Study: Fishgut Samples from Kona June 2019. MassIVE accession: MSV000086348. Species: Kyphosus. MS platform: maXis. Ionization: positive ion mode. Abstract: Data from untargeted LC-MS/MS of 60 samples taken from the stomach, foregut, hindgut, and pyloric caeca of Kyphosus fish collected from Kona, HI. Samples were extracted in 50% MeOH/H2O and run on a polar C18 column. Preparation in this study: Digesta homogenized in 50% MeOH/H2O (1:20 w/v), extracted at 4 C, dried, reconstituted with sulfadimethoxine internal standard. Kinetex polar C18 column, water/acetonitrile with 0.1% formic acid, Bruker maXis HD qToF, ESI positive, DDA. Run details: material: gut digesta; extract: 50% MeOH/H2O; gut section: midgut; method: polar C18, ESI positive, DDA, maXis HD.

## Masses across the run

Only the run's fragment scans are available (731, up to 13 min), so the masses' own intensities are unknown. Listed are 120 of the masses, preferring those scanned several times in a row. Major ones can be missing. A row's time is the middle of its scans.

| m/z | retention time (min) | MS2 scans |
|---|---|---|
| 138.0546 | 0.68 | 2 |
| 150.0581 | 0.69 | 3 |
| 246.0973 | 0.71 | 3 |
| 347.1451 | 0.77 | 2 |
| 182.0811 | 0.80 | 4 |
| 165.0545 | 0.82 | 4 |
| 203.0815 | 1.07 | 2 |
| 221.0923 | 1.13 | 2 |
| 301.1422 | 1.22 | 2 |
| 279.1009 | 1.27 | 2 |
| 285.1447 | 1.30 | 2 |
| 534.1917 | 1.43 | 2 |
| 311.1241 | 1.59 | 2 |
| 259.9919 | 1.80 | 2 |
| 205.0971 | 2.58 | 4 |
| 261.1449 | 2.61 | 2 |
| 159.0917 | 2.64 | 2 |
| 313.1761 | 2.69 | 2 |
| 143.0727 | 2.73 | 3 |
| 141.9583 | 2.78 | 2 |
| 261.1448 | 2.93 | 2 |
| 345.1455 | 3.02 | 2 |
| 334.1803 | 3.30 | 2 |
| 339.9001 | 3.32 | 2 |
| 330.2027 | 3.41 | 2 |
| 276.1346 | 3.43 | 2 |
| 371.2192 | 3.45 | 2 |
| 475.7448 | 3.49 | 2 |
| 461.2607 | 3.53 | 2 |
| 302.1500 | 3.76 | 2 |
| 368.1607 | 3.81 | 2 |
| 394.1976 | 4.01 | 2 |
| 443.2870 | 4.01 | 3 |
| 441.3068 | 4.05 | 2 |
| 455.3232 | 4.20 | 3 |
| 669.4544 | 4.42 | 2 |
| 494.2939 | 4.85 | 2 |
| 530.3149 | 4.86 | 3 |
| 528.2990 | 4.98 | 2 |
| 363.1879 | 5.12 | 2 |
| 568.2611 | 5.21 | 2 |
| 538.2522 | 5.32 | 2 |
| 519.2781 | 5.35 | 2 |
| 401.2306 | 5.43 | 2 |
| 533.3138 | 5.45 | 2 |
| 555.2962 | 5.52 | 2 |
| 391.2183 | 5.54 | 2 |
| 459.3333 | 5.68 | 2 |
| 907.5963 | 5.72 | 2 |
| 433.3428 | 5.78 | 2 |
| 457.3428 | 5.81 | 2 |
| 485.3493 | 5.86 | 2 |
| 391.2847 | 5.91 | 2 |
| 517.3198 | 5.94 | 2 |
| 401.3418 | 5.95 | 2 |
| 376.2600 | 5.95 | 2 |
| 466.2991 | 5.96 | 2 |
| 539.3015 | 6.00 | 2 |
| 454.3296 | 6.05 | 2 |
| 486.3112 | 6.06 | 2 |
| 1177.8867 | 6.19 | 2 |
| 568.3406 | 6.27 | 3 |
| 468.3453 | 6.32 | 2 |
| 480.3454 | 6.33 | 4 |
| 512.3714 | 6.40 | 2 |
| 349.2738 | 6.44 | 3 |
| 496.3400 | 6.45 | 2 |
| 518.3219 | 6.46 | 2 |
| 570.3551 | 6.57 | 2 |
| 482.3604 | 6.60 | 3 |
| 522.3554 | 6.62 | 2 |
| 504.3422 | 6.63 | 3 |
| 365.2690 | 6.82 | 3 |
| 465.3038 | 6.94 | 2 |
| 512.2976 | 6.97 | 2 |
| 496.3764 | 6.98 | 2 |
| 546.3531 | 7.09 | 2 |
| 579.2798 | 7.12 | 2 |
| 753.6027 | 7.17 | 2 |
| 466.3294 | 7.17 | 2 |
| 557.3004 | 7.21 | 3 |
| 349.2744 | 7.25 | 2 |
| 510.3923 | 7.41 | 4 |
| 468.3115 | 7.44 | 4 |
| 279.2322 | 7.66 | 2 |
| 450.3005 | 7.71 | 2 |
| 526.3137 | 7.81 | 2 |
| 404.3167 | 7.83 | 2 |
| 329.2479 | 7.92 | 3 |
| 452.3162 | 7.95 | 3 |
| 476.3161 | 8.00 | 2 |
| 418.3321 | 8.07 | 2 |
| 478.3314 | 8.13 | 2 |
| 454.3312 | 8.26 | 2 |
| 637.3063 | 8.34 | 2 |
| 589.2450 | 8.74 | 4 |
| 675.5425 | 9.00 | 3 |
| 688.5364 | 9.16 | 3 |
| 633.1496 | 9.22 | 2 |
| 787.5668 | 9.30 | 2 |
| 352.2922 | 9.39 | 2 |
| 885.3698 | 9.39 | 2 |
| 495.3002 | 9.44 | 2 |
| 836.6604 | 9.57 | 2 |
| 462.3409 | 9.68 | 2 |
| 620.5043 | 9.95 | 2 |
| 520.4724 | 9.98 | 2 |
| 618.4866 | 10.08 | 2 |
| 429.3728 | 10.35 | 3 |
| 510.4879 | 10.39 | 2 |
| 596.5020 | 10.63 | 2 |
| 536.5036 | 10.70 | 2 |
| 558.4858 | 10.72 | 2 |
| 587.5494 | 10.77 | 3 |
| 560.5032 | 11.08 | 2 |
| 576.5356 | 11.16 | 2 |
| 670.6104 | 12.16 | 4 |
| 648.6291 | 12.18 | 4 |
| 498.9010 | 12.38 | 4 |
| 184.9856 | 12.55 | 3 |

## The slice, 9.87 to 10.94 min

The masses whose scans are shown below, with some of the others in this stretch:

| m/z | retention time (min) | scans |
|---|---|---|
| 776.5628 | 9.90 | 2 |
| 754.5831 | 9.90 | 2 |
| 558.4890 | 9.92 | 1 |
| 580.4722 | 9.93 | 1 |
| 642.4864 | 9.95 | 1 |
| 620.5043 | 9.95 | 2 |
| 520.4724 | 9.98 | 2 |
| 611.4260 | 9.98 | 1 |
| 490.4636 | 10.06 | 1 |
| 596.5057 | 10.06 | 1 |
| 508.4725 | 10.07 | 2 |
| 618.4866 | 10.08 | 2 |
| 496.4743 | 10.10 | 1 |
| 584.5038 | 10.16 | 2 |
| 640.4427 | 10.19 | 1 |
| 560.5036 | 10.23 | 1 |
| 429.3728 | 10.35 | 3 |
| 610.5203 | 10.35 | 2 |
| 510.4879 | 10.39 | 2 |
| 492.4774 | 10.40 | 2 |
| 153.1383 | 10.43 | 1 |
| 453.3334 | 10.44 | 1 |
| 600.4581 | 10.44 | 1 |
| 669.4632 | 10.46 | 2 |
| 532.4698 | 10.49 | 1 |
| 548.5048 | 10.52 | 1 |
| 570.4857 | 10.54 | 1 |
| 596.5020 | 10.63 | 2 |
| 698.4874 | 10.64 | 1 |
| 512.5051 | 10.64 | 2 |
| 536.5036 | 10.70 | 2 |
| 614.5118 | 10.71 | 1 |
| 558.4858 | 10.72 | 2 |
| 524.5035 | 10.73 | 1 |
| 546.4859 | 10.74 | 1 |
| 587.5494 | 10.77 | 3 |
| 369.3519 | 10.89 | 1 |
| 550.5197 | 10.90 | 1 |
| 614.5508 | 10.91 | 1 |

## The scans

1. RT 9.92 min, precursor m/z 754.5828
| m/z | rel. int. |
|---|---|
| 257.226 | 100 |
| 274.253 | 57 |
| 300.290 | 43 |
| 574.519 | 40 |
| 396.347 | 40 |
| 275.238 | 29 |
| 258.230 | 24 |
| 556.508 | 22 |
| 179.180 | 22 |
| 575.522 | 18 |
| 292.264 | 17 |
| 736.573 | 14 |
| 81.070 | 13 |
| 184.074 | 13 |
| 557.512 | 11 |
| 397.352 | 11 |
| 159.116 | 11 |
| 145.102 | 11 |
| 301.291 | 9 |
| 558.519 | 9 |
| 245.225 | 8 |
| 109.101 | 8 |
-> C43H80NO9+; most likely C43H79NO9 as [M+H]+. No structure assigned. Class: Sphingolipids.
Peak formulas, by exact mass: 736.573 C43H78NO8+ | 574.519 C37H68NO3+ | 556.508 C37H66NO2+ | 396.347 C24H46NO3+ | 300.290 C18H38NO2+ | 292.264 C19H34NO+ | 274.253 C19H32N+ | 257.226 C19H29+ | 245.225 C18H29+ | 179.180 C13H23+ | 159.116 C12H15+ | 145.102 C11H13+ | 109.101 C8H13+ | 81.070 C6H9+

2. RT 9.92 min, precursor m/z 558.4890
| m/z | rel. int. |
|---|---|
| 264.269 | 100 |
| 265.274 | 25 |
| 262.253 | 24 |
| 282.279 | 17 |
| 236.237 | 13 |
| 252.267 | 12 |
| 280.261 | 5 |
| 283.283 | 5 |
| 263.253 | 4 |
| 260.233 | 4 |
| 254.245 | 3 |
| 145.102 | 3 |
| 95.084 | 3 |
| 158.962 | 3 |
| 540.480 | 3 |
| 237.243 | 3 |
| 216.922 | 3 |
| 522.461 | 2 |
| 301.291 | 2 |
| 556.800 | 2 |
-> Formula candidates: C36H64NO3+ 0.85. The first would be C36H63NO3 as [M+H]+. If C36H64NO3+: assigned product ions: 282.279 C18H36NO+, 264.269 C18H34N+, 262.253 C18H32N+, 236.237 C16H30N+.

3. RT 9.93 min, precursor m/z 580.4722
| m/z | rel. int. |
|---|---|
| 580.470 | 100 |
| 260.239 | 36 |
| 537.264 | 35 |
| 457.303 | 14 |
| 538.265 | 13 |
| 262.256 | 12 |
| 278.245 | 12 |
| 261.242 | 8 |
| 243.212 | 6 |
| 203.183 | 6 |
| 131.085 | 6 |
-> Tentative composition C38H62NO3+.

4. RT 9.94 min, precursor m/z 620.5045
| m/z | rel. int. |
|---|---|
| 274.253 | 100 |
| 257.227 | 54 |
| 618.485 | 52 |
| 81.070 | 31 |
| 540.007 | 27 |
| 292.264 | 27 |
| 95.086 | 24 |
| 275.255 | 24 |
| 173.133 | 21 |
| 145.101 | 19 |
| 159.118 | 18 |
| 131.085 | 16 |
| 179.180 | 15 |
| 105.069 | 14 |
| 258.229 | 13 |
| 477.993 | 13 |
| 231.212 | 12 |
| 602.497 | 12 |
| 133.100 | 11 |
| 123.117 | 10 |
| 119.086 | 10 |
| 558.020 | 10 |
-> Composition C41H66NO3+; not identified further.
Peak formulas, by exact mass: 292.264 C19H34NO+ | 274.253 C19H32N+ | 257.227 C19H29+ | 179.180 C13H23+ | 173.133 C13H17+ | 145.101 C11H13+ | 133.100 C10H13+ | 131.085 C10H11+ | 123.117 C9H15+ | 119.086 C9H11+ | 105.069 C8H9+ | 95.086 C7H11+ | 81.070 C6H9+

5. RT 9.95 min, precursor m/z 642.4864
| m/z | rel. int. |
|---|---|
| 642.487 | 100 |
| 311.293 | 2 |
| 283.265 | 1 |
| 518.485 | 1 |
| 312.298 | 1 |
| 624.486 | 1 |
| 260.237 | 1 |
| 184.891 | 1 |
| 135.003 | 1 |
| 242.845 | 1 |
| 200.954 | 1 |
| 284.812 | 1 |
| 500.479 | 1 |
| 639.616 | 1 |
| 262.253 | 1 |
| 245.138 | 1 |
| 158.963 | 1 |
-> Tentative composition C41H65NNaO3+. This ion alone may not settle the call.

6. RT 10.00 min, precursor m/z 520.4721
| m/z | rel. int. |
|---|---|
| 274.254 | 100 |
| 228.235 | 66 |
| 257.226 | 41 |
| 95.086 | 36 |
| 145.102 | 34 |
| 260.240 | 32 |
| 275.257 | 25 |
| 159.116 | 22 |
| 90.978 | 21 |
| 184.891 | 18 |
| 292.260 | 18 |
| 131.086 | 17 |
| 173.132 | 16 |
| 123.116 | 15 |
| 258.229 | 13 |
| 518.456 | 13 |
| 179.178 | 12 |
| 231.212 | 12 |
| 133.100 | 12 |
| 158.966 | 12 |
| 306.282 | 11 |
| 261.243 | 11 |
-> Fragments with one fitting formula: 173.132 C13H17+, 159.116 C12H15+, 131.086 C10H11+, 123.116 C9H15+, 95.086 C7H11+.

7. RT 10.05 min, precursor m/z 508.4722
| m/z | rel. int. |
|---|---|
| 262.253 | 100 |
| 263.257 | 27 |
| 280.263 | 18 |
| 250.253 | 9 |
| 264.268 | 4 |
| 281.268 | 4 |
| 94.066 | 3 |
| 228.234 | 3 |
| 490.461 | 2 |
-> Tentatively the lipid Cer 32:2;O2 (C32H61NO3, [M+H]+).
Peak formulas, by exact mass: 280.263 C18H34NO+ | 262.253 C18H32N+ | 250.253 C17H32N+

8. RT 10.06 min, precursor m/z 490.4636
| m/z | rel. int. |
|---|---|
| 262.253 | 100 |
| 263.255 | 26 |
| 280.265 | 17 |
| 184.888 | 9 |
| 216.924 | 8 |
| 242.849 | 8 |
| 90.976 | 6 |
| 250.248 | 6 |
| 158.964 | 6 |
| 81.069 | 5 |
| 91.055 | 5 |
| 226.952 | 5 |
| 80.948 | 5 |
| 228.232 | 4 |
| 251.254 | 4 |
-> Elutes with scan 7, and the two masses fit one molecule, C32H61NO3, as [M+H]+ there and [M+H-H2O]+ here. The ion is then C32H60NO2+.
Peak formulas, by exact mass: 262.253 C18H32N+ | 228.232 C14H30NO+ | 91.055 C7H7+ | 81.069 C6H9+

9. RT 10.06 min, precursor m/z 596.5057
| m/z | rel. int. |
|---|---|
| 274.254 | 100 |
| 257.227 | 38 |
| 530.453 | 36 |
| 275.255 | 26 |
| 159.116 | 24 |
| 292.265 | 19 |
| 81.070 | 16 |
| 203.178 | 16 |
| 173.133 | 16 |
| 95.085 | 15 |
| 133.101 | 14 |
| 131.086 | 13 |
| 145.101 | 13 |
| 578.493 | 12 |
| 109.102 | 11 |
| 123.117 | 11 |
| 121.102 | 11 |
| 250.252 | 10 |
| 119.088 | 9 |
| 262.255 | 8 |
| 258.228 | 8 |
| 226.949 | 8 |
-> Neutral losses: H2O to 578.493. Fragments with one fitting formula: 145.101 C11H13+, 133.101 C10H13+, 131.086 C10H11+, 123.117 C9H15+, 109.102 C8H13+, 95.085 C7H11+, 81.070 C6H9+.

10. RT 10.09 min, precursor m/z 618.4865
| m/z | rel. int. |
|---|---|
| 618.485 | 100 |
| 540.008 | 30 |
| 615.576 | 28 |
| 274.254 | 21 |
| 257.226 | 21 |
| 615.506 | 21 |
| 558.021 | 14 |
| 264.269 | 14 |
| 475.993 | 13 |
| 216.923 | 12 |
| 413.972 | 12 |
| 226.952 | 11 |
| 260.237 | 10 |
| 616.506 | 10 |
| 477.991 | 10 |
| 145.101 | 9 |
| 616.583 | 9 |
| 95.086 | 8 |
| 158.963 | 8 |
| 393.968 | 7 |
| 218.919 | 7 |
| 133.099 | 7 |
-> Tentative composition C34H69NO6P+.

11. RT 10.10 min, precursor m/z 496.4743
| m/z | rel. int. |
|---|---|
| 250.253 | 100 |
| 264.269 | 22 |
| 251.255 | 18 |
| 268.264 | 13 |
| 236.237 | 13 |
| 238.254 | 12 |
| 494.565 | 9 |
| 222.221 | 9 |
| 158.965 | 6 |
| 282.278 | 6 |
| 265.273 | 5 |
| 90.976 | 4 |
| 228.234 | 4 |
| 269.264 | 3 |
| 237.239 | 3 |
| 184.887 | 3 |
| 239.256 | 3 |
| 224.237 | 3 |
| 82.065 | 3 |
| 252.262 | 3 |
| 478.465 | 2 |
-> Tentatively the lipid Cer 31:1;O2 (C31H61NO3, [M+H]+).
Peak formulas, by exact mass: 282.278 C18H36NO+ | 268.264 C17H34NO+ | 264.269 C18H34N+ | 250.253 C17H32N+ | 238.254 C16H32N+ | 236.237 C16H30N+ | 222.221 C15H28N+

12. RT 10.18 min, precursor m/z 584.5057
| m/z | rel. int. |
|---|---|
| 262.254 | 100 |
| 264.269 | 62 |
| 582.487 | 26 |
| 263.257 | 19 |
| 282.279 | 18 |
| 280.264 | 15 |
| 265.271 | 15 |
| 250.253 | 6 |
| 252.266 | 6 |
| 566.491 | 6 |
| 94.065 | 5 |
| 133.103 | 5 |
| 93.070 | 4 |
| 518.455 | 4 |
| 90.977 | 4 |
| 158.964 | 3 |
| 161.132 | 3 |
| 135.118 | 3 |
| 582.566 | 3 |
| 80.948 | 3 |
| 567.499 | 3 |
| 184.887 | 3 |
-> Composition C38H66NO3+; not identified further. This scan alone may not settle the call.

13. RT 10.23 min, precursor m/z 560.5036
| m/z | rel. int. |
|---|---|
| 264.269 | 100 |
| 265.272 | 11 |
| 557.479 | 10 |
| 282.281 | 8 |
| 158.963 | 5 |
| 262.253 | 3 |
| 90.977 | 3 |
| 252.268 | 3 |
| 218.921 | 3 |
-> Tentatively the lipid Cer 36:4;O2 (C36H65NO3, [M+H]+).
Peak formulas, by exact mass: 264.269 C18H34N+

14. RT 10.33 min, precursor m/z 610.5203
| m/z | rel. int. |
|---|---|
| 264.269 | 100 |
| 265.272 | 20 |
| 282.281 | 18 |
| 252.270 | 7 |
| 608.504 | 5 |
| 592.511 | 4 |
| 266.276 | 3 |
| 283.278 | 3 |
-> Formula candidates: C40H68NO3+ 0.87. The first would be C40H67NO3 as [M+H]+.

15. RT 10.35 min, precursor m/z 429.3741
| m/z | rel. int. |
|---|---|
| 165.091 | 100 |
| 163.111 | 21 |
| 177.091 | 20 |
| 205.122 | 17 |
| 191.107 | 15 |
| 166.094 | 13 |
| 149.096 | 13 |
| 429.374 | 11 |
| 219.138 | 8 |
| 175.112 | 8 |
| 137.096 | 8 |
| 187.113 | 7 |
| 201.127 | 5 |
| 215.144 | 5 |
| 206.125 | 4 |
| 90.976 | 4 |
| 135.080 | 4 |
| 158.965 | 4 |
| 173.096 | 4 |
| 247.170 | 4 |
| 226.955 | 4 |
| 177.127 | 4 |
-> Composition C29H49O2+; not identified further. Class: Prenol lipids.
Structure candidates for C29H48O2 [M+H]+, most likely first: Cc1c(C)c2c(c(C)c1O)CCC(C)(C=CCC(C)CCCC(C)CCCC(C)C)O2: 26% | not listed: 74%
Peak formulas, by exact mass: 429.374 C29H49O2+ precursor | 219.138 C14H19O2+ | 205.122 C13H17O2+ | 201.127 C14H17O+ | 191.107 C12H15O2+ | 177.091 C11H13O2+ | 175.112 C12H15O+ | 165.091 C10H13O2+ | 163.111 C11H15O+ | 149.096 C10H13O+ | 137.096 C9H13O+

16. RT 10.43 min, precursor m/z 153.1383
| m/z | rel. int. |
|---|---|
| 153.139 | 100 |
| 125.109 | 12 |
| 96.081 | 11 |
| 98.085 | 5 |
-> Composition C9H17N2+; not identified further. This scan alone may not settle the call.

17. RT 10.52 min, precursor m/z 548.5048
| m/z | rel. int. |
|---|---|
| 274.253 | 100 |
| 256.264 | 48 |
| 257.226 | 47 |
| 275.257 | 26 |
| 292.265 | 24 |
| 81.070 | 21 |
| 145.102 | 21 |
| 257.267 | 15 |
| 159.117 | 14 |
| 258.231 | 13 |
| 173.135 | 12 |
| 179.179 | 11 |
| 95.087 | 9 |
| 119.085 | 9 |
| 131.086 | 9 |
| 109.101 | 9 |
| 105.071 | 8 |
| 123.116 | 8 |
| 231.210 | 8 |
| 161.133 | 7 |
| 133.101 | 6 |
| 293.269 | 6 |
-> C35H66NO3+; most likely C35H65NO3 as [M+H]+. No structure assigned. Class: Sphingolipids.
Peak formulas, by exact mass: 274.253 C19H32N+ | 257.226 C19H29+ | 256.264 C16H34NO+ | 231.210 C17H27+ | 179.179 C13H23+ | 161.133 C12H17+ | 159.117 C12H15+ | 133.101 C10H13+ | 131.086 C10H11+ | 123.116 C9H15+ | 119.085 C9H11+ | 109.101 C8H13+ | 81.070 C6H9+

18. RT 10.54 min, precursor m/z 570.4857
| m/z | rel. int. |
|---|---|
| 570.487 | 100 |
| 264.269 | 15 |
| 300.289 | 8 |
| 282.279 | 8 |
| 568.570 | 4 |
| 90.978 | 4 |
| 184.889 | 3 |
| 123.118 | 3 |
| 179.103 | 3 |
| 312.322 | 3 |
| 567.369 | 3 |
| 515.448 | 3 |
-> Appears at about the same time as scan 17, and together they fit one molecule, C35H65NO3, as [M+H]+ there and [M+Na]+ here. Probably Cer 35:3;O2, C35H65NO3, as [M+Na]+. This ion alone may not settle the call.
Peak formulas, by exact mass: 570.487 C35H65NNaO3+ precursor | 300.289 C18H38NO2+ | 282.279 C18H36NO+ | 264.269 C18H34N+ | 179.103 C9H16NaO2+

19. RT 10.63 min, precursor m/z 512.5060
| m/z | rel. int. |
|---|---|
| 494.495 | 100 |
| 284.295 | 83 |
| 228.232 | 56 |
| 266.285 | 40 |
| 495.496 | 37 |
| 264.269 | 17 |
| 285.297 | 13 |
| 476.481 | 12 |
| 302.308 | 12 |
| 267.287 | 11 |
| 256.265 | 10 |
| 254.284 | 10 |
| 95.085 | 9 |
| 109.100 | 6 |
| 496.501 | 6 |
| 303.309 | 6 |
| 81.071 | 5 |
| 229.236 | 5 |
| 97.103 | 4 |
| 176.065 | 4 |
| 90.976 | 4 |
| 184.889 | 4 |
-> C32H65NO3, [M+H]+: Cer 32:0;O2 or an isomer (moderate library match). Only the total of carbons and double bonds is known. Compound class: ceramide.
Peak formulas, by exact mass: 494.495 C32H64NO2+ | 476.481 C32H62NO+ | 284.295 C18H38NO+ | 266.285 C18H36N+ | 254.284 C17H36N+ | 228.232 C14H30NO+ | 95.085 C7H11+

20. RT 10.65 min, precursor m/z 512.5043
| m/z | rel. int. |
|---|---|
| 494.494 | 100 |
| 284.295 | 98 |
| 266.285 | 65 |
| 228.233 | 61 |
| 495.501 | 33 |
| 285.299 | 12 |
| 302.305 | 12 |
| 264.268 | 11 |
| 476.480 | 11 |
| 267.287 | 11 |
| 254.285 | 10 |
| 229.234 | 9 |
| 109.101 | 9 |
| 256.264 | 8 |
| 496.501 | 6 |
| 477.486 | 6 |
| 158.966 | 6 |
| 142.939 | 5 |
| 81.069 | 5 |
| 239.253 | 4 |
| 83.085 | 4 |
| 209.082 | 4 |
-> C32H65NO3, [M+H]+: Cer 32:0;O2 or an isomer (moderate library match). Compound class: ceramide.
Peak formulas, by exact mass: 494.494 C32H64NO2+ | 476.480 C32H62NO+ | 302.305 C18H40NO2+ | 284.295 C18H38NO+ | 266.285 C18H36N+ | 228.233 C14H30NO+ | 109.101 C8H13+

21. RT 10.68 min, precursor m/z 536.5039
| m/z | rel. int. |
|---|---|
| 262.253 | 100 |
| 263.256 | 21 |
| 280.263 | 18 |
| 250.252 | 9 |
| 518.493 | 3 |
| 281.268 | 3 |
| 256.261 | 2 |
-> Tentatively the lipid Cer 34:2;O2 (C34H65NO3, [M+H]+).
Peak formulas, by exact mass: 280.263 C18H34NO+ | 262.253 C18H32N+ | 250.252 C17H32N+

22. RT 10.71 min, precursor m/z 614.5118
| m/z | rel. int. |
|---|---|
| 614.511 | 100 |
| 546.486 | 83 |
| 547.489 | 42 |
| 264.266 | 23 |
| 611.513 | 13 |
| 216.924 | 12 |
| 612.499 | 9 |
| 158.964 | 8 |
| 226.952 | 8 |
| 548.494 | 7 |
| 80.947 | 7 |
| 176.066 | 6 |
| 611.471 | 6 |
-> Formula candidates: C39H68NO4+ 0.10.

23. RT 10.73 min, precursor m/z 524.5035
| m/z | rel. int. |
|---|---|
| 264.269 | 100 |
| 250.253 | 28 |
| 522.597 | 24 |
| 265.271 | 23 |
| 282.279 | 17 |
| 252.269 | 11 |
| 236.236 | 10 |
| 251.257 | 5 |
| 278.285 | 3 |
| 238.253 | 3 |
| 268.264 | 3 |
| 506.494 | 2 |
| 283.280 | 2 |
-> Lipid: Cer 18:1;O2/15:0 (C33H65NO3, [M+H]+).
Peak formulas, by exact mass: 282.279 C18H36NO+ | 264.269 C18H34N+ | 252.269 C17H34N+ | 250.253 C17H32N+ | 236.236 C16H30N+

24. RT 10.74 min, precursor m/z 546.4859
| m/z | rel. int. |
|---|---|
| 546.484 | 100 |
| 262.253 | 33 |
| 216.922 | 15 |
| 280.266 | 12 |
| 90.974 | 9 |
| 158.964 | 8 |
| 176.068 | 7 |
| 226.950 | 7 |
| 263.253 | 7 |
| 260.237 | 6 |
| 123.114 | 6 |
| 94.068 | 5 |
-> Elutes with scan 23, and together they fit one molecule, C33H65NO3, as [M+H]+ there and [M+Na]+ here. That would make the ion C33H65NNaO3+.

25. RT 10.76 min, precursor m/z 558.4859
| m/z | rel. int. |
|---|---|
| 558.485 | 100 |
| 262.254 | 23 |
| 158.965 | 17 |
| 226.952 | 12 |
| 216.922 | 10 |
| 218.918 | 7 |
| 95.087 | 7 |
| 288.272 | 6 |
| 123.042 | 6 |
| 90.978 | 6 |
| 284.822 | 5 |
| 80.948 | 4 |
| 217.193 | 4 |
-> Appears at about the same time as scan 21, and the two masses fit one molecule, C34H65NO3, as [M+H]+ there and [M+Na]+ here. So this ion is probably C34H65NNaO3+.

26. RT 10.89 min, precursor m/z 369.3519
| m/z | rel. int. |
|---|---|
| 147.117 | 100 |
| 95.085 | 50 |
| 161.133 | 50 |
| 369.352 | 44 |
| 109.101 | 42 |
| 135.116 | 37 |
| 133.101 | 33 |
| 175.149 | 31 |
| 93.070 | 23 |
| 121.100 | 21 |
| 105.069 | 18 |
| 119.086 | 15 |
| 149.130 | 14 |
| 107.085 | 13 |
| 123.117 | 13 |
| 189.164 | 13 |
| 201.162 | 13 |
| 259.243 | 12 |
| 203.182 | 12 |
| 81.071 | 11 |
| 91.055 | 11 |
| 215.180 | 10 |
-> C27H45+; most likely C27H48O2 as [M+H-2H2O]+. No structure assigned. Class: Steroids and steroid derivatives.
Structure candidates for C27H48O2 [M+H-2H2O]+, most likely first: 5-beta-cholestan-3-beta,6-beta-diol, CC(C)CCCC(C)C1CCC2C3CC(O)C4CC(O)CCC4(C)C3CCC12C: 13% | CC(C)CCCC(C)C1CCC2C3CCC4CC(O)CC(O)C4(C)C3CCC12C: 6% | 5beta-cholestane-3alpha,7alpha-diol, CC(C)CCCC(C)C1CCC2C3C(O)CC4CC(O)CCC4(C)C3CCC12C: 5% | 5alpha-Hydroxycholesterol, CC(C)CCCC(C)C1CCC2C3CCC4(O)CC(O)CCC4(C)C3CCC12C: 5% | not listed: 71%
Peak formulas, by exact mass: 369.352 C27H45+ precursor | 189.164 C14H21+ | 175.149 C13H19+ | 161.133 C12H17+ | 147.117 C11H15+ | 133.101 C10H13+ | 123.117 C9H15+ | 121.100 C9H13+ | 119.086 C9H11+ | 109.101 C8H13+ | 107.085 C8H11+ | 105.069 C8H9+ | 95.085 C7H11+ | 93.070 C7H9+ | 91.055 C7H7+ | 81.071 C6H9+

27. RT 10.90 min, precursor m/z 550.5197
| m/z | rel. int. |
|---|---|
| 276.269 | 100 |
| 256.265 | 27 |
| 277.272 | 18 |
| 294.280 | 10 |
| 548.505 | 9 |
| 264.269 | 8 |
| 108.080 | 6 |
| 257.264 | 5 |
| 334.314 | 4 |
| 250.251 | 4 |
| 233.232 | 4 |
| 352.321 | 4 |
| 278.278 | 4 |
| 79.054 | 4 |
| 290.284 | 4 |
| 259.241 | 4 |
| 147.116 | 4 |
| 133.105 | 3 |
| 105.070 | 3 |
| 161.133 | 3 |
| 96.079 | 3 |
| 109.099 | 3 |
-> [M+H]+ of Cer 35:2;O2, C35H67NO3.
Peak formulas, by exact mass: 276.269 C19H34N+ | 264.269 C18H34N+ | 108.080 C7H10N+

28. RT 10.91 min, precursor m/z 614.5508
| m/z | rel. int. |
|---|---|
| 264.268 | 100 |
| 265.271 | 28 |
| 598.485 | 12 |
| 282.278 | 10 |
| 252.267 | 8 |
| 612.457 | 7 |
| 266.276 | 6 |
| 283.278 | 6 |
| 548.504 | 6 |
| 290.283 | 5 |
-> Formula candidates: C40H72NO3+ 0.58. The first would be C40H71NO3 as [M+H]+. If C40H72NO3+: assigned ions: 548.504 C35H66NO3+, 290.283 C20H36N+, 282.278 C18H36NO+, 264.268 C18H34N+.

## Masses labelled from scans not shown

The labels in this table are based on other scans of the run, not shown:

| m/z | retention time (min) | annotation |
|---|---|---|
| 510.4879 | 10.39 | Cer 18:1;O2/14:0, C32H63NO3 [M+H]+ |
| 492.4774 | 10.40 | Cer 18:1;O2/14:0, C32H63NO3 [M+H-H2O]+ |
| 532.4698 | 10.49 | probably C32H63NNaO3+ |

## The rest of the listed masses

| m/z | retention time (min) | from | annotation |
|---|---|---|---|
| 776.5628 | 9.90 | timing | probably [M+Na]+ of the molecule that gives 754.5831 (C43H79NO9) |
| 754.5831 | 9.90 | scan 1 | probably C43H79NO9 [M+H]+ |
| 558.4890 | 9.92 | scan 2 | not assigned |
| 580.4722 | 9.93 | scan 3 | tentatively C38H62NO3+ |
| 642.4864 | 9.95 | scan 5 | tentatively C41H65NNaO3+ |
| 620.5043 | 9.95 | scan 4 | C41H66NO3+ |
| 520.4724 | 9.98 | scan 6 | not assigned |
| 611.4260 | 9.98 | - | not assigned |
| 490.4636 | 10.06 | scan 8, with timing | probably [M+H-H2O]+ of the molecule that gives 508.4725 (tentatively Cer 32:2;O2) |
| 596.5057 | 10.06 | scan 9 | not assigned |
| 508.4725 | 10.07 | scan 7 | tentatively Cer 32:2;O2, C32H61NO3 [M+H]+ |
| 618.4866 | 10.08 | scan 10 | tentatively C34H69NO6P+ |
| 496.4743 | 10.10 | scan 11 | tentatively Cer 31:1;O2, C31H61NO3 [M+H]+ |
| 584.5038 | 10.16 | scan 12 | probably C38H66NO3+ |
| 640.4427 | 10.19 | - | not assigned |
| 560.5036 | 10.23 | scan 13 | tentatively Cer 36:4;O2, C36H65NO3 [M+H]+ |
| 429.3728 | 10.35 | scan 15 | C29H49O2+ |
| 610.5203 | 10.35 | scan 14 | not assigned |
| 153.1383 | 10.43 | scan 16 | probably C9H17N2+ |
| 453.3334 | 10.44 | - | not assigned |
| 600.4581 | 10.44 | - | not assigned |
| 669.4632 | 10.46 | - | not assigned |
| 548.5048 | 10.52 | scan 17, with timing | probably [M+H]+ of the molecule that gives 570.4857 (likely Cer 35:3;O2) |
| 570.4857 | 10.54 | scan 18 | likely Cer 35:3;O2, C35H65NO3 [M+Na]+ |
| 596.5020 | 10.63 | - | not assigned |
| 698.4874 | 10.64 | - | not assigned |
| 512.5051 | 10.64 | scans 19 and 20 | tentatively Cer 32:0;O2 or an isomer, C32H65NO3 [M+H]+ |
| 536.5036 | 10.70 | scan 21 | tentatively Cer 34:2;O2, C34H65NO3 [M+H]+ |
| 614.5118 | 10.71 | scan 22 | not assigned |
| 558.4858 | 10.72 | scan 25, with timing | probably [M+Na]+ of the molecule that gives 536.5036 (tentatively Cer 34:2;O2) |
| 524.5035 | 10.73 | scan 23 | Cer 18:1;O2/15:0, C33H65NO3 [M+H]+ |
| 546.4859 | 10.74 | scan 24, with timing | probably [M+Na]+ of the molecule that gives 524.5035 (Cer 18:1;O2/15:0) |
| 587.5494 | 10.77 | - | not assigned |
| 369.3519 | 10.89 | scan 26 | probably C27H48O2 [M+H-2H2O]+ |
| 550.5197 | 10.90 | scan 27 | Cer 35:2;O2, C35H67NO3 [M+H]+ |
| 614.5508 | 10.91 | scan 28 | not assigned |

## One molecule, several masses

- At 9.90 min, 2 masses probably come from one molecule, C43H79NO9: 754.5831 [M+H]+ and 776.5628 [M+Na]+.
- At 10.07 min, 2 masses probably come from one molecule, tentatively Cer 32:2;O2 (C32H61NO3): 508.4725 [M+H]+ and 490.4636 [M+H-H2O]+.
- At 10.54 min, 2 masses probably come from one molecule, likely Cer 35:3;O2 (C35H65NO3): 570.4857 [M+Na]+ and 548.5048 [M+H]+.
- At 10.70 min, 2 masses probably come from one molecule, tentatively Cer 34:2;O2 (C34H65NO3): 536.5036 [M+H]+ and 558.4858 [M+Na]+.
- At 10.73 min, 2 masses probably come from one molecule, Cer 18:1;O2/15:0 (C33H65NO3): 524.5035 [M+H]+ and 546.4859 [M+Na]+.